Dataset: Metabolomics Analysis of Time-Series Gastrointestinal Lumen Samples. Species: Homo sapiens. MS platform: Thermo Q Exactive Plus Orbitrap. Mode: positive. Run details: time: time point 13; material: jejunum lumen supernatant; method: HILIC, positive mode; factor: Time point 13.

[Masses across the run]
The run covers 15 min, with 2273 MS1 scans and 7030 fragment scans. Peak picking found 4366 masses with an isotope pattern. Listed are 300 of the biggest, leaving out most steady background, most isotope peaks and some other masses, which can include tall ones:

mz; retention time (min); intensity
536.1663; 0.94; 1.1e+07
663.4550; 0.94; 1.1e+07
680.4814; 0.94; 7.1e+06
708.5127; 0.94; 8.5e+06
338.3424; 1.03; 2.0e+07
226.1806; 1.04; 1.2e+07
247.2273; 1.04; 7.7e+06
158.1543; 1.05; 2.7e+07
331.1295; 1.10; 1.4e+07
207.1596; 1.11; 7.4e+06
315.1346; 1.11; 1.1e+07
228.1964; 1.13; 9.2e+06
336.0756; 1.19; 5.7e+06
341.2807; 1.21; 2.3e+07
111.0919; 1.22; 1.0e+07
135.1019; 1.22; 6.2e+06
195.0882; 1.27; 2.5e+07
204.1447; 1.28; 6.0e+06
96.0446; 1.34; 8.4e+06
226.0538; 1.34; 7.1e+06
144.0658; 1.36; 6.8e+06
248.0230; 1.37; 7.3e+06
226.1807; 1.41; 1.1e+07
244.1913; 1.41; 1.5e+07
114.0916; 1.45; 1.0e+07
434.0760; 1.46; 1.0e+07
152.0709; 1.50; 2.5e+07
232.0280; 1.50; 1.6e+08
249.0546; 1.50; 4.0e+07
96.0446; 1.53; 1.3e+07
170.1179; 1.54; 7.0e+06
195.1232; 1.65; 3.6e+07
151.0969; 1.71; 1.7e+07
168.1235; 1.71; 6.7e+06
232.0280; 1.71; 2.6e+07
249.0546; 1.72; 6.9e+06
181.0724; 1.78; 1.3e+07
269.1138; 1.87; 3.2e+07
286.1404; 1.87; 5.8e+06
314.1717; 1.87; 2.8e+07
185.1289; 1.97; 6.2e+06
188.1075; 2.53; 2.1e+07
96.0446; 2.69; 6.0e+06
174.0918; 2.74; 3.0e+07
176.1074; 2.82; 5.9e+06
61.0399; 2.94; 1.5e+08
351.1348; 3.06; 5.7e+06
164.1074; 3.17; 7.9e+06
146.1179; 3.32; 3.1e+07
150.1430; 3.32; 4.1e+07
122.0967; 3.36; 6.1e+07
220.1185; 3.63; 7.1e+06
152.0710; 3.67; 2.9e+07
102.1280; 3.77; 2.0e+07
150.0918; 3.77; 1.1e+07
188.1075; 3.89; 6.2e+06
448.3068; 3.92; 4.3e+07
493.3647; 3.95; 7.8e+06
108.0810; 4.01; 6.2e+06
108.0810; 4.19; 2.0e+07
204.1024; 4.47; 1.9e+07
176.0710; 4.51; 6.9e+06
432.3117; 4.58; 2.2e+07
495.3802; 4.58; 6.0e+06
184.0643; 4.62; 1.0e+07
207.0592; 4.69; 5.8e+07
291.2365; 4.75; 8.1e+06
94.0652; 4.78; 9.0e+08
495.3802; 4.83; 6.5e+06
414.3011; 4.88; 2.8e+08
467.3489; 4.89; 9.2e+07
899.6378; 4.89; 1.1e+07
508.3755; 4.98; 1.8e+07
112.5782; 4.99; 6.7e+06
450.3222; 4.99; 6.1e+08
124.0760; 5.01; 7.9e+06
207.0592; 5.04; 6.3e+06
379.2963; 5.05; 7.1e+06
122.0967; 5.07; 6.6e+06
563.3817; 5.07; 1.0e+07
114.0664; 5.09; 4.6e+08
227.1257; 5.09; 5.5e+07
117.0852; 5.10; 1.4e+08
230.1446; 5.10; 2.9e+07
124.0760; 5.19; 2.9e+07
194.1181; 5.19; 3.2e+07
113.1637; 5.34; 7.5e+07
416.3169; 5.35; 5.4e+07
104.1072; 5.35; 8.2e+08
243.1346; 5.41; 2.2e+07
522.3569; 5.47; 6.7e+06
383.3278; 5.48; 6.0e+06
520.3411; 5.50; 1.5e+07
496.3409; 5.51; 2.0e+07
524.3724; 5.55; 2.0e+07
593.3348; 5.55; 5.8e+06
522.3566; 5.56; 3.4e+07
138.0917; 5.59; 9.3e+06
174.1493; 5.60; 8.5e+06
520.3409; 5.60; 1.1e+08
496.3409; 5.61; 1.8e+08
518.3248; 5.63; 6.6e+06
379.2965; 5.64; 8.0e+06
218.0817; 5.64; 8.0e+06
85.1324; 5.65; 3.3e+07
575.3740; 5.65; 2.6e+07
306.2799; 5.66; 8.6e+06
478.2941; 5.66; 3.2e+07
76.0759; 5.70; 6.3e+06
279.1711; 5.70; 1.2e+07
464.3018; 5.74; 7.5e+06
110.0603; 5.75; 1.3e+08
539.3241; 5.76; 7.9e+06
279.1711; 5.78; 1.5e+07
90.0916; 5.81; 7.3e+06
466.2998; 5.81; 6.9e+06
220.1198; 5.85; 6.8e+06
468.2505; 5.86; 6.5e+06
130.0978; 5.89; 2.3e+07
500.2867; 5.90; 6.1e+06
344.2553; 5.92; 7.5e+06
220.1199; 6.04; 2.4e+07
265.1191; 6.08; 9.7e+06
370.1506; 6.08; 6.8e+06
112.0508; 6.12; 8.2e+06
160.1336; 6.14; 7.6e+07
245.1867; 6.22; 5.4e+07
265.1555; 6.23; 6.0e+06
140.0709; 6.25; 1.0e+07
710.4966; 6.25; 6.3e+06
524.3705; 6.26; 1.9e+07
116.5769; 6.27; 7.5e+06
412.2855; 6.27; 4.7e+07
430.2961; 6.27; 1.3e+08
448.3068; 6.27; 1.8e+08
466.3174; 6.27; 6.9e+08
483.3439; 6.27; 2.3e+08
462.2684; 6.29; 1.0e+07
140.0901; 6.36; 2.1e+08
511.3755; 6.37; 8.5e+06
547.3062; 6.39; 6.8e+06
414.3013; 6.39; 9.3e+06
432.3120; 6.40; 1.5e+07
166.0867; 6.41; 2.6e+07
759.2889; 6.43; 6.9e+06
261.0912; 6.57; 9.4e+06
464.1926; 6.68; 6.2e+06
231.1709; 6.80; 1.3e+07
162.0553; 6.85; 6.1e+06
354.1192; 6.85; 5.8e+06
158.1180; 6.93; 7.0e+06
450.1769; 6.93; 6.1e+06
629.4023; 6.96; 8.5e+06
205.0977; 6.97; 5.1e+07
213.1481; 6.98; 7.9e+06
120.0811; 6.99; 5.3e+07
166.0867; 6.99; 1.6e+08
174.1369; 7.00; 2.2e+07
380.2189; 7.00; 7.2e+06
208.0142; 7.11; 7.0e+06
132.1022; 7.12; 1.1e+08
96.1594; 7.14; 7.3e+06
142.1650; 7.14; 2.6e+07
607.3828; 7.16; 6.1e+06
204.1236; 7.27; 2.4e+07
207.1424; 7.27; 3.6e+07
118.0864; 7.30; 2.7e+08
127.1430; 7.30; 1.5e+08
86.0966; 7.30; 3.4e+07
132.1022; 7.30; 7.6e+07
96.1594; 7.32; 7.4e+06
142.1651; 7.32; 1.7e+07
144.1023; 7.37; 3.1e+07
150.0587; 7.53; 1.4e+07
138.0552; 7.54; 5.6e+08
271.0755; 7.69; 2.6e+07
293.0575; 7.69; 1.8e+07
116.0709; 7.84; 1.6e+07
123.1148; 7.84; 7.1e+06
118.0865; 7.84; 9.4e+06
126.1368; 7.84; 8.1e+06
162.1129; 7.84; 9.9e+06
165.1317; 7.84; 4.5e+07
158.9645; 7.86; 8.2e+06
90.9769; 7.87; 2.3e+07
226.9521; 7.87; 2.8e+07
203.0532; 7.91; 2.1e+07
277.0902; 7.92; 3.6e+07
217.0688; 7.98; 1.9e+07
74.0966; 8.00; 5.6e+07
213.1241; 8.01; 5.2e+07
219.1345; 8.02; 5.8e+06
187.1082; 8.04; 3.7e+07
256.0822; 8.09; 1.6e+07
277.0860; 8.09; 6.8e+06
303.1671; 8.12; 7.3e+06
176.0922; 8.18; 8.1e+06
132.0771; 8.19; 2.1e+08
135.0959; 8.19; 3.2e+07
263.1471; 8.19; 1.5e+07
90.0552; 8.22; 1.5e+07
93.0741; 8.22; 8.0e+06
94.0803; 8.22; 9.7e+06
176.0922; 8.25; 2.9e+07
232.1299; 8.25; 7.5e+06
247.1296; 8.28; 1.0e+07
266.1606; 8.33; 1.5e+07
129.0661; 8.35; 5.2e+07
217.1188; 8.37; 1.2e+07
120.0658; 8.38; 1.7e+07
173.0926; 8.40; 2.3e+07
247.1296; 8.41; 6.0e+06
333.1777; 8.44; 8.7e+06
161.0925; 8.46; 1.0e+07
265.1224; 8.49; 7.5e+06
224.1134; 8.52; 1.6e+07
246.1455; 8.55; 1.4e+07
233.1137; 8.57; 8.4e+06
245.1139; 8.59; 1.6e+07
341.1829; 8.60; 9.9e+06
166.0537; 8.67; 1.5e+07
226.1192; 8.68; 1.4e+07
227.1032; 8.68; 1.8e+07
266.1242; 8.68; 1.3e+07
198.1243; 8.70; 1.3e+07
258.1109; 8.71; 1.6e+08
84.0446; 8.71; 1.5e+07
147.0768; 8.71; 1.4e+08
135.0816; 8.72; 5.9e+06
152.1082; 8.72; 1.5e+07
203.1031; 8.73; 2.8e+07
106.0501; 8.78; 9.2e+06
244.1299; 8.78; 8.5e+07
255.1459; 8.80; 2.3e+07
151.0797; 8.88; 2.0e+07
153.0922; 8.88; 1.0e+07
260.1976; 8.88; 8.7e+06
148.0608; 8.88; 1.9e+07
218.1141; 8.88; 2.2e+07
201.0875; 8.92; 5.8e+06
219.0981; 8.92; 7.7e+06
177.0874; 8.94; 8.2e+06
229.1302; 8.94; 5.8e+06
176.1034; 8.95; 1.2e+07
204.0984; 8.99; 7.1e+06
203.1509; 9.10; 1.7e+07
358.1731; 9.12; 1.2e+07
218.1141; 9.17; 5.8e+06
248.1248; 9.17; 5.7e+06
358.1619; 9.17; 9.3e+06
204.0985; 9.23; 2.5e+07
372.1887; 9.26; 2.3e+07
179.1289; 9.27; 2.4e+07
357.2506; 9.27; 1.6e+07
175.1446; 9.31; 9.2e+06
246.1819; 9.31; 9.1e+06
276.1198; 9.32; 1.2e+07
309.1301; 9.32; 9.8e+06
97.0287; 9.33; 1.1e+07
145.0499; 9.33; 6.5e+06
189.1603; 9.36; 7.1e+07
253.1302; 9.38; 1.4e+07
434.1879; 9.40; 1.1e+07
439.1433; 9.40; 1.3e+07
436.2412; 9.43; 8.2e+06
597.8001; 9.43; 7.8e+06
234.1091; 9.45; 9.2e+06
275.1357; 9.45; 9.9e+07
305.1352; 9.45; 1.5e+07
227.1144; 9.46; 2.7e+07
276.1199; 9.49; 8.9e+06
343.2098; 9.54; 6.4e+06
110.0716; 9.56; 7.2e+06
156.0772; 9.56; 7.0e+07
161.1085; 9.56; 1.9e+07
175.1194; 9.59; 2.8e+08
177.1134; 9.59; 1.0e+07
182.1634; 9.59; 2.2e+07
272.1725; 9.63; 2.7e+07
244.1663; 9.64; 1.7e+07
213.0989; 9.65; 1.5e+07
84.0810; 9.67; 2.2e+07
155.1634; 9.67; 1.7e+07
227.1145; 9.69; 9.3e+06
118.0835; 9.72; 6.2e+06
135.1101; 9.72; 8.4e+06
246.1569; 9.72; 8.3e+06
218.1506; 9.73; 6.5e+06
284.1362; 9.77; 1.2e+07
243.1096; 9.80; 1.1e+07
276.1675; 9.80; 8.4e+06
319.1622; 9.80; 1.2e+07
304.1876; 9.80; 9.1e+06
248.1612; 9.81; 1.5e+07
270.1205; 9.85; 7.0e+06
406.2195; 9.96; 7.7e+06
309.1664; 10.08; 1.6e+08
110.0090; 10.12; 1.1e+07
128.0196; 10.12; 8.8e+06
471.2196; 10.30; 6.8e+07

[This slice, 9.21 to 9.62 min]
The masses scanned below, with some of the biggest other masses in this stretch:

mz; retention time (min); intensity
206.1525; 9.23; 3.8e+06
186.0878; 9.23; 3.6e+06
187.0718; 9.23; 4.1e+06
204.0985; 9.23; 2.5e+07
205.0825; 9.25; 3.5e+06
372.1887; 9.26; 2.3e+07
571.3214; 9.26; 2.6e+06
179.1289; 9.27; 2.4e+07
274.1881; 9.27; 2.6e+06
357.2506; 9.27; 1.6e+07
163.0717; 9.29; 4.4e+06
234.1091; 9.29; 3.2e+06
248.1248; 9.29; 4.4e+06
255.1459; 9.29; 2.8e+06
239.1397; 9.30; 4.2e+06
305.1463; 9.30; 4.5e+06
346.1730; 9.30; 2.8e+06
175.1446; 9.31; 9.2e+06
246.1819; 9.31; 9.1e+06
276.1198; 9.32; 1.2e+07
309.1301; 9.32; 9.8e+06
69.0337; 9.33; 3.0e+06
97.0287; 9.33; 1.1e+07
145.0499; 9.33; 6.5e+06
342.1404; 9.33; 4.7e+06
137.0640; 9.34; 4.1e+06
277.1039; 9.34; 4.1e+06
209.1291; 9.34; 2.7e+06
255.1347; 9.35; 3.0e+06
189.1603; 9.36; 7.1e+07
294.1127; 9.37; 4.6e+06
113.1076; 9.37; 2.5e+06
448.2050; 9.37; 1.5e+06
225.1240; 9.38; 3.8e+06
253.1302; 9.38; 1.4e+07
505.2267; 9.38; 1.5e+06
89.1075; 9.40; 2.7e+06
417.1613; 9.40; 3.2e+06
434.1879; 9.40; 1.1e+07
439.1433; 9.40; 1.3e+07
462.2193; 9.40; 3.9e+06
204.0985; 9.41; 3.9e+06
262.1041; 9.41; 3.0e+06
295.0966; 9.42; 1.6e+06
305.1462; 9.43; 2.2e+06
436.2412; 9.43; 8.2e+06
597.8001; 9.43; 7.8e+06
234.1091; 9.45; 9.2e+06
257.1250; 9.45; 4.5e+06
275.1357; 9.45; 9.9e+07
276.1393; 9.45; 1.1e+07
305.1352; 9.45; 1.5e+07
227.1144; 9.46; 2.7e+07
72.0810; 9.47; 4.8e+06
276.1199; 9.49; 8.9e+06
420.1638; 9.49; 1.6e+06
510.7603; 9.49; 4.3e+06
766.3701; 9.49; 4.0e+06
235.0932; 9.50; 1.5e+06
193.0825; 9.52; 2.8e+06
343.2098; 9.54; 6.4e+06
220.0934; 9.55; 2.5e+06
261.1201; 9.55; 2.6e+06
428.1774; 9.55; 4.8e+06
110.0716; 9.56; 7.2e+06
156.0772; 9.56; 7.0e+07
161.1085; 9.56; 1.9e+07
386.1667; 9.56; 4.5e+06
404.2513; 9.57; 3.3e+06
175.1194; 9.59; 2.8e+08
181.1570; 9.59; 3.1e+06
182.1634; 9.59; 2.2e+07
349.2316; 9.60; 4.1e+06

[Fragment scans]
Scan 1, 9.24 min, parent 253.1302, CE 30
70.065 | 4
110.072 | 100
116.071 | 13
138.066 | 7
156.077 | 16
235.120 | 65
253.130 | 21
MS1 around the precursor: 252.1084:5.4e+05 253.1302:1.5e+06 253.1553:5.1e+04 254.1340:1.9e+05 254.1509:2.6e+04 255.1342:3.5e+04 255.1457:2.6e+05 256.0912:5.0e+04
[M+H]+ of C11H16N4O3; a weak lead is Histidylproline, NC(Cc1c[nH]cn1)C(=O)N1CCCC1C(=O)O or something close to it. Class: Carboxylic acids and derivatives.
Peaks: m/z 70.065 C4H8N+; m/z 110.072 C5H8N3+; m/z 116.071 C5H10NO2+; m/z 138.066 C6H8N3O+; m/z 156.077 C6H10N3O2+; m/z 235.120 C11H15N4O2+; m/z 253.130 C11H17N4O3+ precursor

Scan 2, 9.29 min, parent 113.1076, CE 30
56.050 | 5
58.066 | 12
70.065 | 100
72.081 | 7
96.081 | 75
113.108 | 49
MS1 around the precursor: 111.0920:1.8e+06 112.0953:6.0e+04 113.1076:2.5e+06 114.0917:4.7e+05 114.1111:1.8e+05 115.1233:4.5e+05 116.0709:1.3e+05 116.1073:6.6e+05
Likely formula C6H12N2 ([M+H]+, ion C6H13N2+).
Peaks: m/z 56.050 C3H6N+; m/z 58.066 C3H8N+; m/z 70.065 C4H8N+; m/z 72.081 C4H10N+; m/z 96.081 C6H10N+; m/z 113.108 C6H13N2+ precursor

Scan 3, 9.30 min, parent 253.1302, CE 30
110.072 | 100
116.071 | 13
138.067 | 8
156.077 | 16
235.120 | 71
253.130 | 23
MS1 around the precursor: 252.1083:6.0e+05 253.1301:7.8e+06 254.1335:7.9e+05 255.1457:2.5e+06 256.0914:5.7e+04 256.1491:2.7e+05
[M+H]+ of C11H16N4O3; a weak lead is Histidylproline, NC(Cc1c[nH]cn1)C(=O)N1CCCC1C(=O)O or something close to it. Class: Carboxylic acids and derivatives.
Peaks: m/z 110.072 C5H8N3+; m/z 116.071 C5H10NO2+; m/z 138.067 C6H8N3O+; m/z 156.077 C6H10N3O2+; m/z 235.120 C11H15N4O2+; m/z 253.130 C11H17N4O3+ precursor

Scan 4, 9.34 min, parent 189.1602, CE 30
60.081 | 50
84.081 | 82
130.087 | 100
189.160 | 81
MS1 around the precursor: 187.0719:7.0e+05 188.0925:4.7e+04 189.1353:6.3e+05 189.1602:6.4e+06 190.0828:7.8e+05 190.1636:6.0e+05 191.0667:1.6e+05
Ion formula C9H21N2O2+; adduct and structure open. Class: Carboxylic acids and derivatives.
Peaks: m/z 60.081 C3H10N+; m/z 84.081 C5H10N+; m/z 130.087 C6H12NO2+; m/z 189.160 C9H21N2O2+ precursor

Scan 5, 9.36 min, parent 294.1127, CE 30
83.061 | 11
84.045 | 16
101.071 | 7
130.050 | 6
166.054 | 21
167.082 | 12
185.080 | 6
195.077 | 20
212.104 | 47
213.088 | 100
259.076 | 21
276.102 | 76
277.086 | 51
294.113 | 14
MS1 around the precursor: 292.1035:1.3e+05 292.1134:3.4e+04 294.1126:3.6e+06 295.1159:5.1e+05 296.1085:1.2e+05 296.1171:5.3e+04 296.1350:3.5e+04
Likely formula C10H19N3O5S ([M+H]+, ion C10H20N3O5S+). Class: Carboxylic acids and derivatives.
Peaks: m/z 83.061 C4H7N2+; m/z 84.045 C4H6NO+; m/z 101.071 C4H9N2O+; m/z 130.050 C5H8NO3+; m/z 166.054 C5H12NO3S+; m/z 167.082 C8H11N2O2+; m/z 195.077 C9H11N2O3+; m/z 212.104 C9H14N3O3+; m/z 213.088 C9H13N2O4+; m/z 259.076 C10H15N2O4S+; m/z 276.102 C10H18N3O4S+; m/z 277.086 C10H17N2O5S+; m/z 294.113 C10H20N3O5S+ precursor
Chance of each structure for C10H19N3O5S [M+H]+: CS(=O)CCC(NC(=O)C(N)CCC(N)=O)C(=O)O: 0.18; not listed: 0.82

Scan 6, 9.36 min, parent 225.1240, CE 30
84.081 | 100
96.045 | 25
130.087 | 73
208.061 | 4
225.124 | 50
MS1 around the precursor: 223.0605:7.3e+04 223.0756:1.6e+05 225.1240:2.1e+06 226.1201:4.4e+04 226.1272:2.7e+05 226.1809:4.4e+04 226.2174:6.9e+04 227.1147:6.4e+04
Ion formula C11H17N2O3+; adduct and structure open. Class: Carboxylic acids and derivatives.
Peaks: m/z 84.081 C5H10N+; m/z 96.045 C5H6NO+; m/z 130.087 C6H12NO2+; m/z 225.124 C11H17N2O3+ precursor

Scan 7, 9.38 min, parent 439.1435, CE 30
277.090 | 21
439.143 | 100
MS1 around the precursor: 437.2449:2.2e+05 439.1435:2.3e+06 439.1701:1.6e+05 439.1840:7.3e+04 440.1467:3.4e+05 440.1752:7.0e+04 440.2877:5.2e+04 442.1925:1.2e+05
Best ion formula, uncertain: C15H28NaO13+. A better scan would help confirm this.
Peaks: m/z 277.090 C9H18NaO8+; m/z 439.143 C15H28NaO13+ precursor
Chance of each structure for C15H28O13 [M+Na]+: OCC(O)COC1OC(CO)C(OC2OC(CO)C(O)C(O)C2O)C(O)C1O: 0.21; OCC(O)COC1OC(C(O)CO)C(O)C1OC1OC(CO)C(O)C(O)C1O: 0.07; OCC(O)COC1OC(COC2OC(CO)C(O)C(O)C2O)C(O)C(O)C1O: 0.04; OCC(O)COC1OC(CO)C(O)C(O)C1OC1OC(CO)C(O)C(O)C1O: 0.04; not listed: 0.64

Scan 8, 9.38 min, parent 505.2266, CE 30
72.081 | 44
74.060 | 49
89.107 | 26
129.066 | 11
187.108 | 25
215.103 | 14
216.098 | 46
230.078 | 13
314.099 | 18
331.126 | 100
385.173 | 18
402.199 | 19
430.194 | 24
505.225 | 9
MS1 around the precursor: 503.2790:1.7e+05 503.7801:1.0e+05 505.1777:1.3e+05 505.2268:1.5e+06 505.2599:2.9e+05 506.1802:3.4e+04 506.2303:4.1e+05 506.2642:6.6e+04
Likely formula C19H32N6O10 ([M+H]+, ion C19H33N6O10+).
Peaks: m/z 72.081 C4H10N+; m/z 74.060 C3H8NO+; m/z 89.107 C4H13N2+; m/z 129.066 C5H9N2O2+; m/z 187.108 C8H15N2O3+; m/z 215.103 C9H15N2O4+; m/z 216.098 C8H14N3O4+; m/z 230.078 C8H12N3O5+; m/z 314.099 C12H16N3O7+; m/z 331.126 C12H19N4O7+; m/z 385.173 C16H25N4O7+; m/z 402.199 C16H28N5O7+; m/z 430.194 C17H28N5O8+; m/z 505.225 C19H33N6O10+ precursor
Chance of each structure for C19H32N6O10 [M+H]+: CC(C)C(NC(=O)C(CC(=O)O)NC(=O)C(CC(N)=O)NC(=O)C(N)C(C)O)C(=O)NCC(=O)O (in silico): 0.20; not listed: 0.80

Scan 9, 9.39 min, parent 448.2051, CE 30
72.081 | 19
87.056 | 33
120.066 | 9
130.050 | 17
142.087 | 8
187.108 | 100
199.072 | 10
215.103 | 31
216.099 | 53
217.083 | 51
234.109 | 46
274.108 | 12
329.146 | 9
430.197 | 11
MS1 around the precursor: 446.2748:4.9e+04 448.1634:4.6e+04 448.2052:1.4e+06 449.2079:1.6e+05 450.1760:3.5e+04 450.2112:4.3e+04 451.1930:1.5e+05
Likely formula C17H29N5O9 ([M+H]+, ion C17H30N5O9+). Class: Polypeptides.
Peaks: m/z 72.081 C4H10N+; m/z 87.056 C3H7N2O+; m/z 120.066 C4H10NO3+; m/z 130.050 C5H8NO3+; m/z 142.087 C7H12NO2+; m/z 187.108 C8H15N2O3+; m/z 199.072 C8H11N2O4+; m/z 215.103 C9H15N2O4+; m/z 216.099 C8H14N3O4+; m/z 217.083 C8H13N2O5+; m/z 234.109 C8H16N3O5+; m/z 274.108 C15H16NO4+; m/z 329.146 C13H21N4O6+
Chance of each structure for C17H29N5O9 [M+H]+: CC(C)C(NC(=O)C(N)CC(=O)O)C(=O)NC(CC(N)=O)C(=O)NC(C(=O)O)C(C)O (in silico): 0.18; not listed: 0.82

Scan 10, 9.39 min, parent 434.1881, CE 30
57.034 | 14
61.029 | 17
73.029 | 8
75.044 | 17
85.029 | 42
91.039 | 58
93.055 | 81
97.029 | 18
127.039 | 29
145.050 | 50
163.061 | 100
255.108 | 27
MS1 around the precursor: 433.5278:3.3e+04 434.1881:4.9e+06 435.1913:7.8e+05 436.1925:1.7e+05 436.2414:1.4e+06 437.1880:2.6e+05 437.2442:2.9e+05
Appears at about the same time as scan 7, and together they fit one molecule, C15H28O13, as [M+Na]+ there and [M+NH4]+ here. The ion is then C15H32NO13+.
Peaks: m/z 57.034 C3H5O+; m/z 61.029 C2H5O2+; m/z 73.029 C3H5O2+; m/z 75.044 C3H7O2+; m/z 85.029 C4H5O2+; m/z 91.039 C3H7O3+; m/z 93.055 C3H9O3+; m/z 97.029 C5H5O2+; m/z 127.039 C6H7O3+; m/z 145.050 C6H9O4+; m/z 163.061 C6H11O5+; m/z 255.108 C9H19O8+
Chance of each structure for C15H28O13 [M+NH4]+: OCC(O)COC1OC(COC2OC(CO)C(O)C(O)C2O)C(O)C(O)C1O: 0.09; OCC1OC(OCC(O)COC2OC(CO)C(O)C(O)C2O)C(O)C(O)C1O: 0.05; 2-(D-glucopyranosyloxy)-3-hydroxypropyl D-galactopyranoside, OCC(COC1OC(CO)C(O)C(O)C1O)OC1OC(CO)C(O)C(O)C1O: 0.04; not listed: 0.82

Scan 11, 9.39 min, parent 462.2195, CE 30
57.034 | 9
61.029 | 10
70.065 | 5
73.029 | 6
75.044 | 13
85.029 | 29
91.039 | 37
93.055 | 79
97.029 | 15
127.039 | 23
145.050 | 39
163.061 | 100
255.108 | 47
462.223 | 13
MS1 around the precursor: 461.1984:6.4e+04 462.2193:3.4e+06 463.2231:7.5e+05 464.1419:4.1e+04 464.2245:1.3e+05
Likely formula C17H32O13 ([M+NH4]+, ion C17H36NO13+).
Peaks: m/z 57.034 C3H5O+; m/z 61.029 C2H5O2+; m/z 73.029 C3H5O2+; m/z 75.044 C3H7O2+; m/z 85.029 C4H5O2+; m/z 91.039 C3H7O3+; m/z 93.055 C3H9O3+; m/z 97.029 C5H5O2+; m/z 127.039 C6H7O3+; m/z 145.050 C6H9O4+; m/z 163.061 C6H11O5+; m/z 255.108 C9H19O8+; m/z 462.223 C17H36NO13+ precursor

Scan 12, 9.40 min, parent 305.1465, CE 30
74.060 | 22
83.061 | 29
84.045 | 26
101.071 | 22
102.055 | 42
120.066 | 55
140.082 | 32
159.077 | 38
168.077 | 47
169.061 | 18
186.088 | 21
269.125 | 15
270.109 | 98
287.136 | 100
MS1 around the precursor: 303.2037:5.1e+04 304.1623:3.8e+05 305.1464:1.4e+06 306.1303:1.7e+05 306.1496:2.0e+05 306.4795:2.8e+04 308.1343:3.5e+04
[M+H]+ of C11H20N4O6; a weak lead is Gln-Gly-Thr, CC(O)C(NC(=O)CNC(=O)C(N)CCC(N)=O)C(=O)O or something close to it.
Peaks: m/z 74.060 C3H8NO+; m/z 83.061 C4H7N2+; m/z 84.045 C4H6NO+; m/z 101.071 C4H9N2O+; m/z 102.055 C4H8NO2+; m/z 120.066 C4H10NO3+; m/z 140.082 C6H10N3O+; m/z 159.077 C6H11N2O3+; m/z 168.077 C7H10N3O2+; m/z 169.061 C7H9N2O3+; m/z 186.088 C7H12N3O3+; m/z 269.125 C11H17N4O4+; m/z 270.109 C11H16N3O5+; m/z 287.136 C11H19N4O5+
Chance of each structure for C11H20N4O6 [M+H]+: Gln-Gly-Thr, CC(O)C(NC(=O)CNC(=O)C(N)CCC(N)=O)C(=O)O: 0.40; not listed: 0.60

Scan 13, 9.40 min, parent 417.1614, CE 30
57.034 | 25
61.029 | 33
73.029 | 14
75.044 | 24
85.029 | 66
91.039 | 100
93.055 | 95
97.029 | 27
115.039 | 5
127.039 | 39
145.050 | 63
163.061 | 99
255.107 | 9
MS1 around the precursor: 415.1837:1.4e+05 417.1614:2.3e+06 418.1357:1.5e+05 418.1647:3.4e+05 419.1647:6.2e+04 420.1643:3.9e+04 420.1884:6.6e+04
Elutes with scan 10, and together they fit one molecule, C15H28O13, as [M+NH4]+ there and [M+H]+ here. That would make the ion C15H29O13+.
Peaks: m/z 57.034 C3H5O+; m/z 61.029 C2H5O2+; m/z 73.029 C3H5O2+; m/z 75.044 C3H7O2+; m/z 85.029 C4H5O2+; m/z 91.039 C3H7O3+; m/z 93.055 C3H9O3+; m/z 97.029 C5H5O2+; m/z 115.039 C5H7O3+; m/z 127.039 C6H7O3+; m/z 145.050 C6H9O4+; m/z 163.061 C6H11O5+; m/z 255.107 C9H19O8+

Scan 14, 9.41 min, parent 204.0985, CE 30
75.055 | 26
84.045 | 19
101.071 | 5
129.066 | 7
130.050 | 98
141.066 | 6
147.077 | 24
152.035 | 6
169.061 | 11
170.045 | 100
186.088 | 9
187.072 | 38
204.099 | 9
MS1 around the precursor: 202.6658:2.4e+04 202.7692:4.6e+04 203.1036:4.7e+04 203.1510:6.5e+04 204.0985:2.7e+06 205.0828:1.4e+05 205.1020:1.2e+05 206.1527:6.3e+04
Ion formula C7H14N3O4+; adduct and structure open. Class: Carboxylic acids and derivatives.
Peaks: m/z 75.055 C2H7N2O+; m/z 84.045 C4H6NO+; m/z 101.071 C4H9N2O+; m/z 129.066 C5H9N2O2+; m/z 130.050 C5H8NO3+; m/z 141.066 C6H9N2O2+; m/z 147.077 C5H11N2O3+; m/z 169.061 C7H9N2O3+; m/z 186.088 C7H12N3O3+; m/z 187.072 C7H11N2O4+; m/z 204.099 C7H14N3O4+ precursor

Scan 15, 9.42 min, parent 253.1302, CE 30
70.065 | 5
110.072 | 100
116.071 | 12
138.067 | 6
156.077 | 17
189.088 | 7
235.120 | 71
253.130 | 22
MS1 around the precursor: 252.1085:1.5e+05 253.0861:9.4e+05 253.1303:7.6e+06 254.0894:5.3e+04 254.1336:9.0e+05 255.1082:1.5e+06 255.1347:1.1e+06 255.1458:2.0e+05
[M+H]+ of C11H16N4O3; a weak lead is Histidylproline, NC(Cc1c[nH]cn1)C(=O)N1CCCC1C(=O)O or something close to it. Class: Carboxylic acids and derivatives.
Peaks: m/z 70.065 C4H8N+; m/z 110.072 C5H8N3+; m/z 116.071 C5H10NO2+; m/z 138.067 C6H8N3O+; m/z 156.077 C6H10N3O2+; m/z 235.120 C11H15N4O2+; m/z 253.130 C11H17N4O3+ precursor

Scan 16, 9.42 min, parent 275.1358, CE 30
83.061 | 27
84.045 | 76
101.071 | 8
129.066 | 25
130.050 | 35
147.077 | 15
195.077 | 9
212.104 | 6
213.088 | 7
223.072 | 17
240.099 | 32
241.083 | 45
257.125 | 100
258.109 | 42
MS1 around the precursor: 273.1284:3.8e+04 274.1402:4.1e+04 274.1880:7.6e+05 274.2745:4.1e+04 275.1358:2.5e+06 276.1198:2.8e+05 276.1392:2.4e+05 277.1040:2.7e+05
[M+H]+ of C10H18N4O5; a weak lead is H-Gln-Gln-OH, NC(=O)CCC(N)C(=O)NC(CCC(N)=O)C(=O)O or something close to it. Class: Carboxylic acids and derivatives.
Peaks: m/z 83.061 C4H7N2+; m/z 84.045 C4H6NO+; m/z 101.071 C4H9N2O+; m/z 129.066 C5H9N2O2+; m/z 130.050 C5H8NO3+; m/z 147.077 C5H11N2O3+; m/z 195.077 C9H11N2O3+; m/z 212.104 C9H14N3O3+; m/z 213.088 C9H13N2O4+; m/z 240.099 C10H14N3O4+; m/z 257.125 C10H17N4O4+; m/z 258.109 C10H16N3O5+
Chance of each structure for C10H18N4O5 [M+H]+: H-Gln-Gln-OH, NC(=O)CCC(N)C(=O)NC(CCC(N)=O)C(=O)O: 0.42; not listed: 0.58

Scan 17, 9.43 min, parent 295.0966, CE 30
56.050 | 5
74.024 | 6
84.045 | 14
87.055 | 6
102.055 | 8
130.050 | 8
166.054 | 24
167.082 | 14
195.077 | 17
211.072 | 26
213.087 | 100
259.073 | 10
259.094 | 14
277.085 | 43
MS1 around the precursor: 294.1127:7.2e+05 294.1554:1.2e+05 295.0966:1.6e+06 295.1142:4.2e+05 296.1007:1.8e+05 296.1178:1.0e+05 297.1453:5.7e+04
[M+H]+ of C10H18N2O6S; a weak lead is C[S+]([O-])CCC(NC(=O)C(N)CCC(=O)O)C(=O)O or something close to it. Class: Carboxylic acids and derivatives.
Peaks: m/z 56.050 C3H6N+; m/z 74.024 C2H4NO2+; m/z 84.045 C4H6NO+; m/z 87.055 C3H7N2O+; m/z 102.055 C4H8NO2+; m/z 130.050 C5H8NO3+; m/z 166.054 C5H12NO3S+; m/z 167.082 C8H11N2O2+; m/z 195.077 C9H11N2O3+; m/z 211.072 C9H11N2O4+; m/z 213.087 C9H13N2O4+
Chance of each structure for C10H18N2O6S [M+H]+: C[S+]([O-])CCC(NC(=O)C(N)CCC(=O)O)C(=O)O: 0.39; not listed: 0.61

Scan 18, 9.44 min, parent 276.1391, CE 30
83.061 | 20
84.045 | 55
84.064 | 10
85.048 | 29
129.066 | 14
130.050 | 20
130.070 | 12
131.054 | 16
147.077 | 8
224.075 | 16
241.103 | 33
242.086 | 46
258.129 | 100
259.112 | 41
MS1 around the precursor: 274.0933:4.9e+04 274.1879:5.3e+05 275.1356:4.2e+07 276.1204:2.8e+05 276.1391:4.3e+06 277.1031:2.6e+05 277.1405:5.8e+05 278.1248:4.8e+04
Ion formula C10H19N4O5+; adduct and structure open. The selected precursor is its M+1 isotope peak.

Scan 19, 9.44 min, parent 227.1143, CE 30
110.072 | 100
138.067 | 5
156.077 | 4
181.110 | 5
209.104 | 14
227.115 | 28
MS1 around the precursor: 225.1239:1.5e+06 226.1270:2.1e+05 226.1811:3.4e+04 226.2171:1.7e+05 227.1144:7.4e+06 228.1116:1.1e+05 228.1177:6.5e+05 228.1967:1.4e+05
[M+H]+ of C9H14N4O3; a weak lead is CC(NC(=O)C(N)Cc1cnc[nH]1)C(=O)O or something close to it. Class: Carboxylic acids and derivatives.
Peaks: m/z 110.072 C5H8N3+; m/z 138.067 C6H8N3O+; m/z 156.077 C6H10N3O2+; m/z 209.104 C9H13N4O2+; m/z 227.115 C9H15N4O3+ precursor

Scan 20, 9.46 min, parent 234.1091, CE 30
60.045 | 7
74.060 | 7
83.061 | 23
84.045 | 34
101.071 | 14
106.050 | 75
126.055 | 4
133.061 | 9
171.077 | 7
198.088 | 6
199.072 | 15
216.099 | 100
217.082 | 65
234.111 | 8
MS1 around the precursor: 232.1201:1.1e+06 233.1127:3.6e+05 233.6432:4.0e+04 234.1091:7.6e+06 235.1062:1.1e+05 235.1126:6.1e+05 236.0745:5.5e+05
[M+H]+ of C8H15N3O5; a weak lead is Glutaminyl-serine, NC(=O)CCC(N)C(=O)NC(CO)C(=O)O or something close to it. Class: Carboxylic acids and derivatives.
Peaks: m/z 60.045 C2H6NO+; m/z 74.060 C3H8NO+; m/z 83.061 C4H7N2+; m/z 84.045 C4H6NO+; m/z 101.071 C4H9N2O+; m/z 106.050 C3H8NO3+; m/z 126.055 C6H8NO2+; m/z 133.061 C4H9N2O3+; m/z 171.077 C7H11N2O3+; m/z 198.088 C8H12N3O3+; m/z 199.072 C8H11N2O4+; m/z 216.099 C8H14N3O4+; m/z 217.082 C8H13N2O5+; m/z 234.111 C8H16N3O5+ precursor

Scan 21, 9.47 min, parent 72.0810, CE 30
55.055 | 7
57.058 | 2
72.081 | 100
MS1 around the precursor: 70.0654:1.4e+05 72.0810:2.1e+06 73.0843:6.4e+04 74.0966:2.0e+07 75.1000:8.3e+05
Ion formula C4H10N+; adduct and structure open.
Peaks: m/z 55.055 C4H7+; m/z 72.081 C4H10N+ precursor

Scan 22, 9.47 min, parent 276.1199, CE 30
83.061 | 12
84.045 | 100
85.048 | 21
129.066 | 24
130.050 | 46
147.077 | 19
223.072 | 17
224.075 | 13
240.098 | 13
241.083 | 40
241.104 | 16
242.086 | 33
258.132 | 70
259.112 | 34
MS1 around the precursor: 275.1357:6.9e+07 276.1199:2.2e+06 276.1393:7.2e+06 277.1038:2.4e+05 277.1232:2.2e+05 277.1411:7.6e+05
[M+H]+ of C10H17N3O6; a weak lead is Gln-Glu, NC(=O)CCC(N)C(=O)NC(CCC(=O)O)C(=O)O or something close to it. The spectrum may be mixed.
Peaks: m/z 83.061 C4H7N2+; m/z 84.045 C4H6NO+; m/z 129.066 C5H9N2O2+; m/z 130.050 C5H8NO3+; m/z 147.077 C5H11N2O3+; m/z 223.072 C10H11N2O4+; m/z 240.098 C10H14N3O4+; m/z 241.083 C10H13N2O5+
Chance of each structure for C10H17N3O6 [M+H]+: Gln-Glu, NC(=O)CCC(N)C(=O)NC(CCC(=O)O)C(=O)O: 0.20; not listed: 0.80

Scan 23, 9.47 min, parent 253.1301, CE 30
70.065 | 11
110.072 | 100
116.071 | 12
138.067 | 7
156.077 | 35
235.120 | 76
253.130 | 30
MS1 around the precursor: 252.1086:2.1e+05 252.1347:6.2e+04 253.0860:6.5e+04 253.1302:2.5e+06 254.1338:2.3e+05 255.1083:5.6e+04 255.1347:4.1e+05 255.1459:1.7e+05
[M+H]+ of C11H16N4O3; a weak lead is Histidylproline, NC(Cc1c[nH]cn1)C(=O)N1CCCC1C(=O)O or something close to it.
Peaks: m/z 70.065 C4H8N+; m/z 110.072 C5H8N3+; m/z 116.071 C5H10NO2+; m/z 138.067 C6H8N3O+; m/z 156.077 C6H10N3O2+; m/z 235.120 C11H15N4O2+; m/z 253.130 C11H17N4O3+ precursor

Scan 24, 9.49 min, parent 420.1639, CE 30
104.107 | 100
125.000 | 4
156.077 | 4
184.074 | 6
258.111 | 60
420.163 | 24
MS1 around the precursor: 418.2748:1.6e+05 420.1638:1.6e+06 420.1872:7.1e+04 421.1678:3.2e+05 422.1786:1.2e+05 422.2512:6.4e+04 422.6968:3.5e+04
Losses from the precursor: C6H10O5 to 258.111. Fragments with one fitting formula: 104.107 C5H14NO+. Formula: undetermined. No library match.

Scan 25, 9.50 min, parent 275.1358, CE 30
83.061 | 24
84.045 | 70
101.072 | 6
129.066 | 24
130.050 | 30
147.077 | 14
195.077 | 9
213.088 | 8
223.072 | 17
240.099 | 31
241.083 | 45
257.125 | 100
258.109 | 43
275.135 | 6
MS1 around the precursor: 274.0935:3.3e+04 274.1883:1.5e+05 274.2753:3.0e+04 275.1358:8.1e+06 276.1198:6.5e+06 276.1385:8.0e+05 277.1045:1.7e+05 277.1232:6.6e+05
[M+H]+ of C10H18N4O5; a weak lead is H-Gln-Gln-OH, NC(=O)CCC(N)C(=O)NC(CCC(N)=O)C(=O)O or something close to it. Class: Carboxylic acids and derivatives.
Peaks: m/z 83.061 C4H7N2+; m/z 84.045 C4H6NO+; m/z 101.072 C4H9N2O+; m/z 129.066 C5H9N2O2+; m/z 130.050 C5H8NO3+; m/z 147.077 C5H11N2O3+; m/z 195.077 C9H11N2O3+; m/z 213.088 C9H13N2O4+; m/z 240.099 C10H14N3O4+; m/z 257.125 C10H17N4O4+; m/z 258.109 C10H16N3O5+; m/z 275.135 C10H19N4O5+ precursor
Chance of each structure for C10H18N4O5 [M+H]+: H-Gln-Gln-OH, NC(=O)CCC(N)C(=O)NC(CCC(N)=O)C(=O)O: 0.42; not listed: 0.58

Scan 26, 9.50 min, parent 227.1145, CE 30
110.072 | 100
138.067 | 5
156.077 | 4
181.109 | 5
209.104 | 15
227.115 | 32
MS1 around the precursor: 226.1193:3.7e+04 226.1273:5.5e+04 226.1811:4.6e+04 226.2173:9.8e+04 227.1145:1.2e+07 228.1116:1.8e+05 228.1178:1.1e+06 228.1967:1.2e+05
[M+H]+ of C9H14N4O3; a weak lead is CC(NC(=O)C(N)Cc1cnc[nH]1)C(=O)O or something close to it. Class: Carboxylic acids and derivatives.
Peaks: m/z 110.072 C5H8N3+; m/z 138.067 C6H8N3O+; m/z 156.077 C6H10N3O2+; m/z 181.109 C8H13N4O+; m/z 209.104 C9H13N4O2+; m/z 227.115 C9H15N4O3+ precursor

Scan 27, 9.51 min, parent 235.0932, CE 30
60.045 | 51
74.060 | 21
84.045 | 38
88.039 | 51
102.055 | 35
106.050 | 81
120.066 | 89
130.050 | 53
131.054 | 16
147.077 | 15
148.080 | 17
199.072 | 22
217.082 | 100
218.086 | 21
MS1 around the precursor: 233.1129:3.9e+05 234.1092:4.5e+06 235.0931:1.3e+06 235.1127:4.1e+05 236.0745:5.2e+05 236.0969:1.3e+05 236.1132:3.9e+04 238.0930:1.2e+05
[M+H]+ of C8H14N2O6; a weak lead is aspartylthreonine, CC(O)C(NC(=O)C(N)CC(=O)O)C(=O)O or something close to it. Class: Carboxylic acids and derivatives.
Peaks: m/z 60.045 C2H6NO+; m/z 74.060 C3H8NO+; m/z 84.045 C4H6NO+; m/z 88.039 C3H6NO2+; m/z 102.055 C4H8NO2+; m/z 106.050 C3H8NO3+; m/z 120.066 C4H10NO3+; m/z 130.050 C5H8NO3+; m/z 147.077 C5H11N2O3+; m/z 199.072 C8H11N2O4+; m/z 217.082 C8H13N2O5+

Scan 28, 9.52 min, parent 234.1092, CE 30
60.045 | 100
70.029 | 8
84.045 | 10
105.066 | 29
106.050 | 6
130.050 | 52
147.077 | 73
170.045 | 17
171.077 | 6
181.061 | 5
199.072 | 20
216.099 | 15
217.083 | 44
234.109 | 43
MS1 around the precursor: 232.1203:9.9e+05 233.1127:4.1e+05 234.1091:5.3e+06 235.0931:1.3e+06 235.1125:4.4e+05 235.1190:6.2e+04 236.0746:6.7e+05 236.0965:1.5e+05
[M+H]+ of C8H15N3O5; a weak lead is Ser-Gln, NC(=O)CCC(NC(=O)C(N)CO)C(=O)O or something close to it. Class: Carboxylic acids and derivatives.
Peaks: m/z 60.045 C2H6NO+; m/z 70.029 C3H4NO+; m/z 84.045 C4H6NO+; m/z 105.066 C3H9N2O2+; m/z 106.050 C3H8NO3+; m/z 130.050 C5H8NO3+; m/z 147.077 C5H11N2O3+; m/z 170.045 C7H8NO4+; m/z 171.077 C7H11N2O3+; m/z 181.061 C8H9N2O3+; m/z 199.072 C8H11N2O4+; m/z 216.099 C8H14N3O4+; m/z 217.083 C8H13N2O5+; m/z 234.109 C8H16N3O5+ precursor

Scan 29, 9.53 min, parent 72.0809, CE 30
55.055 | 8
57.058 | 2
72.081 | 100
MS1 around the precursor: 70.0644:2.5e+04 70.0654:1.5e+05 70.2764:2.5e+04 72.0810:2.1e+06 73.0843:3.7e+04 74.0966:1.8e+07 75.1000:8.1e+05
Ion formula C4H10N+; adduct and structure open. May be an in-source fragment.
Peaks: m/z 55.055 C4H7+; m/z 72.081 C4H10N+ precursor

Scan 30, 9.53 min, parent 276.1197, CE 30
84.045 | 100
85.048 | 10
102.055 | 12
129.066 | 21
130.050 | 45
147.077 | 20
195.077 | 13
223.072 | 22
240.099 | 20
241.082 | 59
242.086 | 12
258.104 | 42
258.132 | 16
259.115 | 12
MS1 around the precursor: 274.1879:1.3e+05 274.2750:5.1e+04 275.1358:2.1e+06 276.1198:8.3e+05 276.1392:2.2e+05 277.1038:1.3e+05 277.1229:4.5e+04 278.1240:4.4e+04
Likely formula C10H17N3O6 ([M+H]+, ion C10H18N3O6+). Class: Carboxylic acids and derivatives.
Peaks: m/z 84.045 C4H6NO+; m/z 102.055 C4H8NO2+; m/z 129.066 C5H9N2O2+; m/z 130.050 C5H8NO3+; m/z 147.077 C5H11N2O3+; m/z 195.077 C9H11N2O3+; m/z 223.072 C10H11N2O4+; m/z 240.099 C10H14N3O4+; m/z 241.082 C10H13N2O5+
Chance of each structure for C10H17N3O6 [M+H]+: Gln-Glu, NC(=O)CCC(N)C(=O)NC(CCC(=O)O)C(=O)O: 0.07; Glu-Gln, NC(=O)CCC(NC(=O)C(N)CCC(=O)O)C(=O)O: 0.07; gamma-Glutamylglutamine, NC(=O)CCC(NC(=O)CCC(N)C(=O)O)C(=O)O: 0.06; not listed: 0.80

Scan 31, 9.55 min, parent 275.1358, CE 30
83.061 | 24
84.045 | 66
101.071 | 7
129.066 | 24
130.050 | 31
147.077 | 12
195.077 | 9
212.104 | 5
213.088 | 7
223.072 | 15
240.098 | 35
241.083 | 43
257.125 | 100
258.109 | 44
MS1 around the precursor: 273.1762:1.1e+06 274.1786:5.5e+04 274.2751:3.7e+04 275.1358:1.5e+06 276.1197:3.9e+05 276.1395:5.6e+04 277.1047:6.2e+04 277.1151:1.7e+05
[M+H]+ of C10H18N4O5; a weak lead is H-Gln-Gln-OH, NC(=O)CCC(N)C(=O)NC(CCC(N)=O)C(=O)O or something close to it.
Peaks: m/z 83.061 C4H7N2+; m/z 84.045 C4H6NO+; m/z 101.071 C4H9N2O+; m/z 129.066 C5H9N2O2+; m/z 130.050 C5H8NO3+; m/z 147.077 C5H11N2O3+; m/z 195.077 C9H11N2O3+; m/z 212.104 C9H14N3O3+; m/z 213.088 C9H13N2O4+; m/z 240.098 C10H14N3O4+; m/z 257.125 C10H17N4O4+; m/z 258.109 C10H16N3O5+
Chance of each structure for C10H18N4O5 [M+H]+: H-Gln-Gln-OH, NC(=O)CCC(N)C(=O)NC(CCC(N)=O)C(=O)O: 0.42; not listed: 0.58

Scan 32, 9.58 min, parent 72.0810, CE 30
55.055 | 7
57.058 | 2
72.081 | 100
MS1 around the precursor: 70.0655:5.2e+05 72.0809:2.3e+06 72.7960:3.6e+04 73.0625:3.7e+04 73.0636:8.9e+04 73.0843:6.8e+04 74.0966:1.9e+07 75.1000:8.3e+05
Ion formula C4H10N+; adduct and structure open. May be an in-source fragment.
Peaks: m/z 55.055 C4H7+; m/z 72.081 C4H10N+ precursor

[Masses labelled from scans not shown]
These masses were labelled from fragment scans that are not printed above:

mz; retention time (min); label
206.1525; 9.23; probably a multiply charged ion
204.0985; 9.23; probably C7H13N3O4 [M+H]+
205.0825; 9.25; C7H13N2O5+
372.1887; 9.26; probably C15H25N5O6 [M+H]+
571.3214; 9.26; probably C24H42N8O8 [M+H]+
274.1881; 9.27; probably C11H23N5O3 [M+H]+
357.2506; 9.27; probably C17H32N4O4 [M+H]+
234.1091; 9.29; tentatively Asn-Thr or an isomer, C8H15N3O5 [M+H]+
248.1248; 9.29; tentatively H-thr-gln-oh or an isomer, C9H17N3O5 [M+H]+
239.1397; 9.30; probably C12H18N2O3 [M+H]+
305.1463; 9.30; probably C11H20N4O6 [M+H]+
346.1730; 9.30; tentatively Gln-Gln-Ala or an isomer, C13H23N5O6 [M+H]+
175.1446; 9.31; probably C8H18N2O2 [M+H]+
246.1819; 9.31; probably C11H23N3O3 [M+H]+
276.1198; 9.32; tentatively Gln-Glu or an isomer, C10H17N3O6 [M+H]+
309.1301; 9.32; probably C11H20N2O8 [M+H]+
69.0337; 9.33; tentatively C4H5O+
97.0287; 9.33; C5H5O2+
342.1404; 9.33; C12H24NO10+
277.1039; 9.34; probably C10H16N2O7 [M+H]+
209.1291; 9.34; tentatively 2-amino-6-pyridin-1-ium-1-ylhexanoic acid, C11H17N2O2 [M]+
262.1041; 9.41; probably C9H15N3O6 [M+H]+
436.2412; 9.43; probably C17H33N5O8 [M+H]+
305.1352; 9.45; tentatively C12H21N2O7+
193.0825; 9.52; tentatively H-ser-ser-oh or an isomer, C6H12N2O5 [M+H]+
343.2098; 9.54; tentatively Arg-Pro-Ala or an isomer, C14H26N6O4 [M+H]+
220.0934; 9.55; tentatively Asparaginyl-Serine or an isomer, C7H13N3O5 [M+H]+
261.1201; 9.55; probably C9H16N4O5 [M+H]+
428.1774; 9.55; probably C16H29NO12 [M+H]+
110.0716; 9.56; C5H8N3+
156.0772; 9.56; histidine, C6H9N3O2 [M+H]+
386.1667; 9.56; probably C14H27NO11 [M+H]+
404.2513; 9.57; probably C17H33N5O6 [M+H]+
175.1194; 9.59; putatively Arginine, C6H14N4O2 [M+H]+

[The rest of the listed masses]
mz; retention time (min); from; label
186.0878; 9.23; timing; probably [M+H-H2O]+ of the molecule that gives 204.0985 (C7H13N3O4)
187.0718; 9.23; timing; probably [M+H-NH3]+ of the molecule that gives 204.0985 (C7H13N3O4)
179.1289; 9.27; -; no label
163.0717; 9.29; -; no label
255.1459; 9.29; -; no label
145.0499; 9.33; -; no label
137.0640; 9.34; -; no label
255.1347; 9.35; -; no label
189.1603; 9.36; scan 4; C9H21N2O2+
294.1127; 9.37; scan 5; probably C10H19N3O5S [M+H]+
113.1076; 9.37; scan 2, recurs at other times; probably C6H12N2 [M+H]+ (perhaps background, or a peak's tail)
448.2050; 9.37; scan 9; probably C17H29N5O9 [M+H]+
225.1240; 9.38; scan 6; C11H17N2O3+
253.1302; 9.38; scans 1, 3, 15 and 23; tentatively Histidylproline or an isomer, C11H16N4O3 [M+H]+
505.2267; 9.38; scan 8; probably C19H32N6O10 [M+H]+
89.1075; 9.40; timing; probably an in-source fragment of the molecule that gives 505.2267 (C19H32N6O10)
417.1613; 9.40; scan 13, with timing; probably [M+H]+ of the molecule that gives 434.1879 (C15H28O13)
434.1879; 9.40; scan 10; probably C15H28O13 [M+NH4]+
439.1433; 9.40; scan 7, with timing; probably [M+Na]+ of the molecule that gives 434.1879 (C15H28O13)
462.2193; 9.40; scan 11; probably C17H32O13 [M+NH4]+
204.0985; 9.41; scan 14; C7H14N3O4+
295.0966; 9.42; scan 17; tentatively C[S+]([O-])CCC(NC(=O)C(N)CCC(=O)O)C(=O)O or an isomer, C10H18N2O6S [M+H]+
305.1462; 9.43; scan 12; tentatively Gln-Gly-Thr or an isomer, C11H20N4O6 [M+H]+
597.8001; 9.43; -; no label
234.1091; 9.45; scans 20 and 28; tentatively Glutaminyl-serine or an isomer, C8H15N3O5 [M+H]+
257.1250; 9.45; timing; probably [M+H-H2O]+ of the molecule that gives 275.1357 (tentatively H-Gln-Gln-OH or an isomer)
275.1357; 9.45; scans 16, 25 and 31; tentatively H-Gln-Gln-OH or an isomer, C10H18N4O5 [M+H]+
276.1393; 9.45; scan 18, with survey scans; probably an isotope peak of 275.1357
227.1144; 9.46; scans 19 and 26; tentatively CC(NC(=O)C(N)Cc1cnc[nH]1)C(=O)O or an isomer, C9H14N4O3 [M+H]+
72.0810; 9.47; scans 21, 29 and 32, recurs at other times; C4H10N+ (perhaps background, or a peak's tail)
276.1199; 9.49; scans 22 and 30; tentatively Gln-Glu or an isomer, C10H17N3O6 [M+H]+ (the spectrum may be mixed)
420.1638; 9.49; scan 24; no label
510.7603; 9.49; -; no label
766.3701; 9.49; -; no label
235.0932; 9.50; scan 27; tentatively aspartylthreonine or an isomer, C8H14N2O6 [M+H]+
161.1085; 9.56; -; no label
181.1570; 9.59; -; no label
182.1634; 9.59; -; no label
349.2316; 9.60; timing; probably [2M+H]+ of the molecule that gives 175.1194 (putatively Arginine)

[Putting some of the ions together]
- At 9.23 min, 3 masses probably come from one molecule, C7H13N3O4: 204.0985 [M+H]+, 186.0878 [M+H-H2O]+ and 187.0718 [M+H-NH3]+.
- At 9.38 min, 2 masses probably come from one molecule, C19H32N6O10: 505.2267 [M+H]+ and 89.1075 fragment.
- At 9.40 min, 3 masses probably come from one molecule, C15H28O13: 434.1879 [M+NH4]+, 417.1613 [M+H]+ and 439.1433 [M+Na]+.
- At 9.45 min, 2 masses probably come from one molecule, tentatively H-Gln-Gln-OH or an isomer (C10H18N4O5): 275.1357 [M+H]+ and 257.1250 [M+H-H2O]+.
- At 9.59 min, 2 masses probably come from one molecule, putatively Arginine (C6H14N4O2): 175.1194 [M+H]+ and 349.2316 [2M+H]+.